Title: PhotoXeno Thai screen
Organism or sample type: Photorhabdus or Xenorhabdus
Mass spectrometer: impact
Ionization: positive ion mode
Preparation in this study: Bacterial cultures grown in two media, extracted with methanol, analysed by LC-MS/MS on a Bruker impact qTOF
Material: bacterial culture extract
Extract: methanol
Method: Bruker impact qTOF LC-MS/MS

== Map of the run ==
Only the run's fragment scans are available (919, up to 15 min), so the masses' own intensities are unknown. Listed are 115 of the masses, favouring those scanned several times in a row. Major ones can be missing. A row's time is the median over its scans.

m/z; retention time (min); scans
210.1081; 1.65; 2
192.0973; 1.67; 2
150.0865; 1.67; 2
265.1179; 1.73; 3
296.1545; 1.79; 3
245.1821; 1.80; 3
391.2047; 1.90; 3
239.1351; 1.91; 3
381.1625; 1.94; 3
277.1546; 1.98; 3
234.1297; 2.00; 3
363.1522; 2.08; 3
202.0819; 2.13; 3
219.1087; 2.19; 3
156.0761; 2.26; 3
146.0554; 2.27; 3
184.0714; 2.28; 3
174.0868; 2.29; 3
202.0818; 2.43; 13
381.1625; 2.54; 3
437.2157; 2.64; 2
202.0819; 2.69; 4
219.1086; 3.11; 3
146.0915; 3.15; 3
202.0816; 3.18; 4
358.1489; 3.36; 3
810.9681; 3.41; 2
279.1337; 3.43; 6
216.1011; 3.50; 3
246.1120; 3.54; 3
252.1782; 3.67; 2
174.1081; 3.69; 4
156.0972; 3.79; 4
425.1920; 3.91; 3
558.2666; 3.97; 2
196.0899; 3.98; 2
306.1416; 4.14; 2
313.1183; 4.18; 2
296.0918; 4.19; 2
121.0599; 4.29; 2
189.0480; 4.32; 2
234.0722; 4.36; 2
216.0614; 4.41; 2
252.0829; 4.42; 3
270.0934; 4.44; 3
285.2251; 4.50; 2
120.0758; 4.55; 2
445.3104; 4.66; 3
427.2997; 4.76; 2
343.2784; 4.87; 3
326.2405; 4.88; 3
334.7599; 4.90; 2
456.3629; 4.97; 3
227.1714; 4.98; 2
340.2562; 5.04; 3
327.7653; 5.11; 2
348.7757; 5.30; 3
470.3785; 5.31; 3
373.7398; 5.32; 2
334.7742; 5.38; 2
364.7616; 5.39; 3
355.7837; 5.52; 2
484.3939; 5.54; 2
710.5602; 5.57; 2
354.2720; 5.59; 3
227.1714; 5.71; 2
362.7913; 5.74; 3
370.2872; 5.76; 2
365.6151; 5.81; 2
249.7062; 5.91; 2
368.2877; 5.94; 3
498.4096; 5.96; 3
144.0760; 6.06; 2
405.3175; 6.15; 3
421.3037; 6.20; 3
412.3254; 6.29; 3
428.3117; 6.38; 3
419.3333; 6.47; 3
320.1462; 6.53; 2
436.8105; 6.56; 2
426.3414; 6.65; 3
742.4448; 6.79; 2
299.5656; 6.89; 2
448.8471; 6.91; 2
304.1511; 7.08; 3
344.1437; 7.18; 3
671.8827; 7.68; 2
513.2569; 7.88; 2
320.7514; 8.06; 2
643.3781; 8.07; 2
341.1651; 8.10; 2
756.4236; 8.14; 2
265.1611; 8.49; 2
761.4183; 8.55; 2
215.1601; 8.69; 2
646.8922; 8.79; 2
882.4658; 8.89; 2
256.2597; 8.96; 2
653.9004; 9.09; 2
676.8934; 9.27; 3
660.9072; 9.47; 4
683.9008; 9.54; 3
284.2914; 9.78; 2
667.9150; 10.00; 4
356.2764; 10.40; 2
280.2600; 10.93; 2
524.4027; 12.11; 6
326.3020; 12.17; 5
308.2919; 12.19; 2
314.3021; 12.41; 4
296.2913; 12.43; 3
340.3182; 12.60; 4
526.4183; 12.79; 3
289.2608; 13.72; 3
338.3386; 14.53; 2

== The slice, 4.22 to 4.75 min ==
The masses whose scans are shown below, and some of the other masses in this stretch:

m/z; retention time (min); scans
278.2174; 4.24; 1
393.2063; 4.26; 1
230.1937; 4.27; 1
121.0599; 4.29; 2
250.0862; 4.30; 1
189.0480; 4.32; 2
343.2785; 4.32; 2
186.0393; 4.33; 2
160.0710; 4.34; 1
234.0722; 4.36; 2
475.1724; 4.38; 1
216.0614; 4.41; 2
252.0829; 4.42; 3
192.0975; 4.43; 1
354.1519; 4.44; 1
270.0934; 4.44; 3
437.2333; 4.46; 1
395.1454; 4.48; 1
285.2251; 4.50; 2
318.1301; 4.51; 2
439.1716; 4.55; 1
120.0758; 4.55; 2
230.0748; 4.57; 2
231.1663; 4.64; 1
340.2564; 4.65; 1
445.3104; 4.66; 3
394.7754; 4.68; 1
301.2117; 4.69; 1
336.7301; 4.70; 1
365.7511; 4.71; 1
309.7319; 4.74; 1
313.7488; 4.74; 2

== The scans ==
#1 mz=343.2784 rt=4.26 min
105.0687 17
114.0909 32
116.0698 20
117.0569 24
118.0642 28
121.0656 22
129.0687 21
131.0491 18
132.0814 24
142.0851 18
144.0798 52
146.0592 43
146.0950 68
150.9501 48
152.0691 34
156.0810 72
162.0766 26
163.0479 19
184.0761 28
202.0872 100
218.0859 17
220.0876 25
Small ions: 116.0698 C5H10NO2+. No confident formula. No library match.

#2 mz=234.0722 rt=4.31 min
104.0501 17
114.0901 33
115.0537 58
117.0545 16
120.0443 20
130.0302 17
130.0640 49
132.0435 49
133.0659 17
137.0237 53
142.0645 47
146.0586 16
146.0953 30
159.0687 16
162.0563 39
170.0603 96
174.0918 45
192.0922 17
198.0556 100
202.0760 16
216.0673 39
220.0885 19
Reads as calcium adduct ion (CaC7H15N4ONa+).

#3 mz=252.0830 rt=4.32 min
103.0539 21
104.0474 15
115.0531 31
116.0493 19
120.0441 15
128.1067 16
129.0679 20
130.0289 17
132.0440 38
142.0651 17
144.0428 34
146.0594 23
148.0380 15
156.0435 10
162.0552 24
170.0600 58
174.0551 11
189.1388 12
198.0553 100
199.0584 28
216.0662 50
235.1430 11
Tentative formulas, best first: C12H14NO5+, score 0.76. The first would be C12H13NO5 as [M+H]+. Assuming C12H14NO5+: peaks explained: 216.0662 C12H10NO3+, 198.0553 C12H8NO2+, 174.0551 C10H8NO2+, 170.0600 C11H8NO+, 162.0552 C9H8NO2+, 156.0435 C10H6NO+, 148.0380 C8H6NO2+, 146.0594 C9H8NO+, 144.0428 C9H6NO+, 142.0651 C10H8N+, 132.0440 C8H6NO+, 129.0679 C10H9+, 120.0441 C7H6NO+, 116.0493 C8H6N+, 115.0531 C9H7+, 104.0474 C7H6N+, 103.0539 C8H7+. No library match.

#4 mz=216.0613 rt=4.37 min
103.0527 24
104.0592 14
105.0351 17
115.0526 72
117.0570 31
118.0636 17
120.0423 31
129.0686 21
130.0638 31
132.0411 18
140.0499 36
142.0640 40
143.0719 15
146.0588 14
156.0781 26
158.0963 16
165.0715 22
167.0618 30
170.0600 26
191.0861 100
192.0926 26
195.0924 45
Likely formula C10H11NO3 ([M+Na]+, ion C10H11NNaO3+). This ion alone may not settle the call.
Peak assignments: 146.0588 C9H8NO+; 142.0640 C10H8N+; 140.0499 C10H6N+; 132.0411 C6H7NNaO+

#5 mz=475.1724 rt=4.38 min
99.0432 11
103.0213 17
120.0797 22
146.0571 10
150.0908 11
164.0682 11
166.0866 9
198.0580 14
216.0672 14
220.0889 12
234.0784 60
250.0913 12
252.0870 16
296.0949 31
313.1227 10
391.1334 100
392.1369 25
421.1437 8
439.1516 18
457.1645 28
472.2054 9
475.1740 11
Losses from the precursor: H2O to 457.1645, 2 H2O to 439.1516, C6H10O5 to 313.1227. Tentative formulas, best first: C20H31N2O9S+, score 0.30. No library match.

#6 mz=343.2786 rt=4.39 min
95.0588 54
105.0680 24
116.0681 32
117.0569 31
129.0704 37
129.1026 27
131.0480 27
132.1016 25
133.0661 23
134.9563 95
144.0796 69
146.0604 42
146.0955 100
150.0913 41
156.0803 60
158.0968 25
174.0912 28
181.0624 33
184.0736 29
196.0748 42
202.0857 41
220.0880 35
Small ions: 116.0681 C5H10NO2+. No confident formula. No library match.

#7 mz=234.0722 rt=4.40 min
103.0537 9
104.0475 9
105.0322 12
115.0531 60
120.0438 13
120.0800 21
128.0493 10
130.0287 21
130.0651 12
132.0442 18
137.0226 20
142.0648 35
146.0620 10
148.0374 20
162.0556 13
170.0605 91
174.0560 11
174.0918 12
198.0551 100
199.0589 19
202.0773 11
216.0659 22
Reads as calcium adduct ion (CaC7H15N4ONa+).

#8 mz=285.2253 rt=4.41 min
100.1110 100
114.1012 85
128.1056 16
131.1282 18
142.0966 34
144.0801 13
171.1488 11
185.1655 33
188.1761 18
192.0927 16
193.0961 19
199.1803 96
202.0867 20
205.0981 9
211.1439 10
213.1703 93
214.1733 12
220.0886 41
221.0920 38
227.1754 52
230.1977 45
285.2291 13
Small ions: 131.1282 C5H15N4+, 100.1110 C6H14N+. Tentative formulas, best first: C14H29N4O2+, score 0.11. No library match.

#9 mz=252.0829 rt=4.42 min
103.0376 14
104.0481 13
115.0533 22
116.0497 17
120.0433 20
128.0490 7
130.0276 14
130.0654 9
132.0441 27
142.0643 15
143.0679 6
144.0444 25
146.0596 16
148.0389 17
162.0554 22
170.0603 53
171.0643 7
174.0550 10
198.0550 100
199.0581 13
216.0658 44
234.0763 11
Composition C12H14NO5+; not identified further.
Peak assignments: 234.0763 C12H12NO4+; 216.0658 C12H10NO3+; 198.0550 C12H8NO2+; 174.0550 C10H8NO2+; 170.0603 C11H8NO+; 162.0554 C9H8NO2+; 148.0389 C8H6NO2+; 146.0596 C9H8NO+; 144.0444 C9H6NO+; 142.0643 C10H8N+; 132.0441 C8H6NO+; 130.0654 C9H8N+; 128.0490 C9H6N+; 120.0433 C7H6NO+; 116.0497 C8H6N+; 115.0533 C9H7+; 104.0481 C7H6N+; 103.0376 C4H7O3+
Candidates for C12H15NO6 [M+H-H2O]+, with the chance of each: 0.47 2-(2,3,4,5-tetrahydroxypent-1-enylamino)benzoic acid, O=C(O)c1ccccc1NC=C(O)C(O)C(O)CO; 0.53 none of these

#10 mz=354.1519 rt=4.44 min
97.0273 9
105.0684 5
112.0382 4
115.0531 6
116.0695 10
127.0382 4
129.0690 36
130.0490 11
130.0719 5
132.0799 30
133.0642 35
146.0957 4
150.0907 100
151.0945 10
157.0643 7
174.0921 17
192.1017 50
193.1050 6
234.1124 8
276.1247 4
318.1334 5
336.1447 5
Ion formula probably C17H24NO7+.
Peak assignments: 336.1447 C17H22NO6+; 318.1334 C17H20NO5+; 234.1124 C13H16NO3+; 192.1017 C11H14NO2+; 174.0921 C11H12NO+; 157.0643 C11H9O+; 150.0907 C9H12NO+; 133.0642 C9H9O+; 132.0799 C9H10N+; 130.0490 C5H8NO3+; 129.0690 C10H9+; 116.0695 C5H10NO2+; 115.0531 C9H7+; 112.0382 C5H6NO2+; 105.0684 C8H9+; 97.0273 C5H5O2+

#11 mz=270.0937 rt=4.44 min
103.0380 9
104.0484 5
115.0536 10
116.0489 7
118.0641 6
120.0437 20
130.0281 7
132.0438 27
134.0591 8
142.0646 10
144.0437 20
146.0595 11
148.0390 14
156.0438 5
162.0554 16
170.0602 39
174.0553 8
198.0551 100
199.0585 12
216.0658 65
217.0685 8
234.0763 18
Likely formula C12H15NO6 ([M+H]+, ion C12H16NO6+).
Peak assignments: 234.0763 C12H12NO4+; 216.0658 C12H10NO3+; 198.0551 C12H8NO2+; 174.0553 C10H8NO2+; 170.0602 C11H8NO+; 162.0554 C9H8NO2+; 156.0438 C10H6NO+; 148.0390 C8H6NO2+; 146.0595 C9H8NO+; 144.0437 C9H6NO+; 142.0646 C10H8N+; 134.0591 C8H8NO+; 132.0438 C8H6NO+; 120.0437 C7H6NO+; 118.0641 C8H8N+; 116.0489 C8H6N+; 115.0536 C9H7+; 104.0484 C7H6N+; 103.0380 C4H7O3+
Candidates for C12H15NO6 [M+H]+, with the chance of each: 0.20 2-(2,3,4,5-tetrahydroxypent-1-enylamino)benzoic acid, O=C(O)c1ccccc1NC=C(O)C(O)C(O)CO; 0.07 2-[(2,3,4-trihydroxyoxolan-2-yl)methylamino]benzoic acid, O=C(O)c1ccccc1NCC1(O)OCC(O)C1O; 0.73 none of these

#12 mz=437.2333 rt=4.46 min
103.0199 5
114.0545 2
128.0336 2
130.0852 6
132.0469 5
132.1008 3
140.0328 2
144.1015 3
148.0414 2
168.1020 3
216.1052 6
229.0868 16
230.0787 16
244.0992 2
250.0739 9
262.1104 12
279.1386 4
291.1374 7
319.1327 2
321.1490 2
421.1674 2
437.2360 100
Ion formula probably C18H38NaO10+. This ion alone may not settle the call.

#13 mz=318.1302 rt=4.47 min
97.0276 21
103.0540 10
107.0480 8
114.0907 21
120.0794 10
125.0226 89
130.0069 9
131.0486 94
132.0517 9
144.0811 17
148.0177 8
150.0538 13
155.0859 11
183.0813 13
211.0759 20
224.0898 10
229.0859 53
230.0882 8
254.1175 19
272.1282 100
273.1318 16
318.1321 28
Reads as calcium adduct ion (CaC17H26OS+).

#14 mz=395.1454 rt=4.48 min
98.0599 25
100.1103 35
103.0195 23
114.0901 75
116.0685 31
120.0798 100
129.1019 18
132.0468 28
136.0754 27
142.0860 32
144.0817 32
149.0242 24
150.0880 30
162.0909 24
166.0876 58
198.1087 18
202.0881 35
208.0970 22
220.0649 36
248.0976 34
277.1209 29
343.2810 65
Small ions: 116.0685 C5H10NO2+, 100.1103 C6H14N+. No confident formula. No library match.

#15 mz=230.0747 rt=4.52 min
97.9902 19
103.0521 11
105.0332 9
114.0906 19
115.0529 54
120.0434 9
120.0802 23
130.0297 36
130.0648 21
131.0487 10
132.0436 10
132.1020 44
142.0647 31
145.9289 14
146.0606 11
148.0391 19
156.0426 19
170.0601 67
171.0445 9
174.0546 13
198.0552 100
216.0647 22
Ion formula probably C11H13NNaO3+. This ion alone may not settle the call.
Peak assignments: 174.0546 C10H8NO2+; 171.0445 C11H7O2+; 170.0601 C11H8NO+; 148.0391 C8H6NO2+; 146.0606 C9H8NO+; 142.0647 C10H8N+; 132.0436 C8H6NO+; 131.0487 C9H7O+; 130.0648 C9H8N+; 120.0802 C8H10N+; 120.0434 C7H6NO+; 105.0332 C7H5O+

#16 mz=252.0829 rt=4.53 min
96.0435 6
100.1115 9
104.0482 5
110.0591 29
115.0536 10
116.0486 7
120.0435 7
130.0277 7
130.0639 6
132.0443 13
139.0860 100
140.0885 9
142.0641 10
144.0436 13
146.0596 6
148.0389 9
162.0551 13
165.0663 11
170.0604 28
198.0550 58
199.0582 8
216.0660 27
Comes out with scan 11, and together they fit one molecule, C12H15NO6, as [M+H]+ there and [M+H-H2O]+ here. That would make the ion C12H14NO5+.
Peak assignments: 216.0660 C12H10NO3+; 198.0550 C12H8NO2+; 170.0604 C11H8NO+; 162.0551 C9H8NO2+; 148.0389 C8H6NO2+; 146.0596 C9H8NO+; 144.0436 C9H6NO+; 142.0641 C10H8N+; 132.0443 C8H6NO+; 130.0639 C9H8N+; 120.0435 C7H6NO+; 116.0486 C8H6N+; 115.0536 C9H7+; 110.0591 C6H8NO+; 104.0482 C7H6N+; 96.0435 C5H6NO+
Candidates for C12H15NO6 [M+H-H2O]+, with the chance of each: 0.34 2-(2,3,4,5-tetrahydroxypent-1-enylamino)benzoic acid, O=C(O)c1ccccc1NC=C(O)C(O)C(O)CO; 0.66 none of these

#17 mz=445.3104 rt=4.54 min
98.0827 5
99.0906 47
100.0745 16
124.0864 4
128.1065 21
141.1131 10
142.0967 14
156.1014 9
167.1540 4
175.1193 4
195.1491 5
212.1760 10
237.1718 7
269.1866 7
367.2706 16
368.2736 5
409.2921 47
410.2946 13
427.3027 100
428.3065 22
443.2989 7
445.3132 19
Losses from the precursor: H2O to 427.3027, 2 H2O to 409.2921. Small ions: 99.0906 C5H11N2+. Tentative formulas, best first: C23H42N4NaO3+, score 0.12. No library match.

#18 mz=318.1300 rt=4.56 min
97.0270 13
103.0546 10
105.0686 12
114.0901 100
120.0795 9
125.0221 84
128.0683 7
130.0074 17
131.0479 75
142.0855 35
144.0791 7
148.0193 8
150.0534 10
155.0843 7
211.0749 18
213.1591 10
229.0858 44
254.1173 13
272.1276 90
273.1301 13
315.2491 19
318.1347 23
Reads as calcium adduct ion (CaC17H26OS+).

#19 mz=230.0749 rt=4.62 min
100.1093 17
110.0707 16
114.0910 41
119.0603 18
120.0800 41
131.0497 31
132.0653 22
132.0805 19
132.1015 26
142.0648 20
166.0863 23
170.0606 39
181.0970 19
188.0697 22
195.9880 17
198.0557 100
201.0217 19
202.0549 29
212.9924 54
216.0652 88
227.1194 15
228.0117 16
Ion formula probably C11H13NNaO3+. This ion alone may not settle the call.

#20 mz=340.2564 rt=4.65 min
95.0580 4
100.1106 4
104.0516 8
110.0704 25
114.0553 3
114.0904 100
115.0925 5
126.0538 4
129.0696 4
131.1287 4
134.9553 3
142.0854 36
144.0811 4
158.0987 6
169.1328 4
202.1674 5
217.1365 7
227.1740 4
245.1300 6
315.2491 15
Tentative formulas, best first: C18H34N3O3+, score 0.20. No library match.

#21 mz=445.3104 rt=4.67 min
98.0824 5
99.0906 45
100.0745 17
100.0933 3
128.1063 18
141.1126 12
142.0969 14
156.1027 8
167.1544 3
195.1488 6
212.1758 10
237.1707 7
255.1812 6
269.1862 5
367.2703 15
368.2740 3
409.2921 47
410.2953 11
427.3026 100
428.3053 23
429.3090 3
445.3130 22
Ion formula probably C20H41N6O5+. This ion alone may not settle the call.
Peak assignments: 445.3130 precursor; 427.3026 C20H39N6O4+; 409.2921 C20H37N6O3+; 367.2703 C19H35N4O3+; 212.1758 C11H22N3O+; 195.1488 C11H19N2O+; 156.1027 C8H14NO2+; 142.0969 C6H12N3O+; 141.1126 C6H13N4+; 128.1063 C7H14NO+; 100.0745 C5H10NO+; 99.0906 C5H11N2+

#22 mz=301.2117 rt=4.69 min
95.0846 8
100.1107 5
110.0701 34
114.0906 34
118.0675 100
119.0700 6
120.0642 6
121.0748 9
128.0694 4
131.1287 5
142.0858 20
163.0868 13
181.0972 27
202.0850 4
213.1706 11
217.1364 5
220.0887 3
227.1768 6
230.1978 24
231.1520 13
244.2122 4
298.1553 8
Small ions: 120.0642 C4H10NO3+, 100.1107 C6H14N+. No confident formula. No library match.

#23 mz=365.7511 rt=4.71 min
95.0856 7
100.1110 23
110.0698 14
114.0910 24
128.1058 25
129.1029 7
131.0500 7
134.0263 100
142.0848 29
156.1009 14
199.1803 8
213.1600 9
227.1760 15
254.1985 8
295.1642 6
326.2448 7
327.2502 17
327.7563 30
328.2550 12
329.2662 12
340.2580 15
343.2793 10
Small ions: 100.1110 C6H14N+, 95.0856 C7H11+. No confident formula. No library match.

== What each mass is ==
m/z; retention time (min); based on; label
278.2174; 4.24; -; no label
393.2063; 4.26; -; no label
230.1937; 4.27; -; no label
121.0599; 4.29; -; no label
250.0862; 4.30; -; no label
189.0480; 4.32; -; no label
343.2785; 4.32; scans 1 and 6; no label
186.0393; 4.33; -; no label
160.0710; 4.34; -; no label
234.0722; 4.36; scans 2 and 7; probably a calcium adduct ion
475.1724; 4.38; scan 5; no label
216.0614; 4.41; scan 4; probably C10H11NO3 [M+Na]+
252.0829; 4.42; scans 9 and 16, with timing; probably [M+H-H2O]+ of the molecule that gives 270.0934 (C12H15NO6)
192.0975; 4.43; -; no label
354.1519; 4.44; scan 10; tentatively C17H24NO7+
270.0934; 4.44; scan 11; probably C12H15NO6 [M+H]+
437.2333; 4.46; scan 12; tentatively C18H38NaO10+
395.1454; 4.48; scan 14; no label
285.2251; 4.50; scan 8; no label
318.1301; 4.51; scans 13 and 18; probably a calcium adduct ion
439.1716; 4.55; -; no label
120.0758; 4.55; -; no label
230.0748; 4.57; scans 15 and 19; tentatively C11H13NNaO3+
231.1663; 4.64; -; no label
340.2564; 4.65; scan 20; no label
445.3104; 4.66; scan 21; tentatively C20H41N6O5+
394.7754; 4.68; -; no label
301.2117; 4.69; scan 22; no label
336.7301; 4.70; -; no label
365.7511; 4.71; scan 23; no label
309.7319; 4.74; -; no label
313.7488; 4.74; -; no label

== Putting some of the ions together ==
- At 4.44 min, 2 masses probably come from one molecule, C12H15NO6: 270.0934 [M+H]+ and 252.0829 [M+H-H2O]+.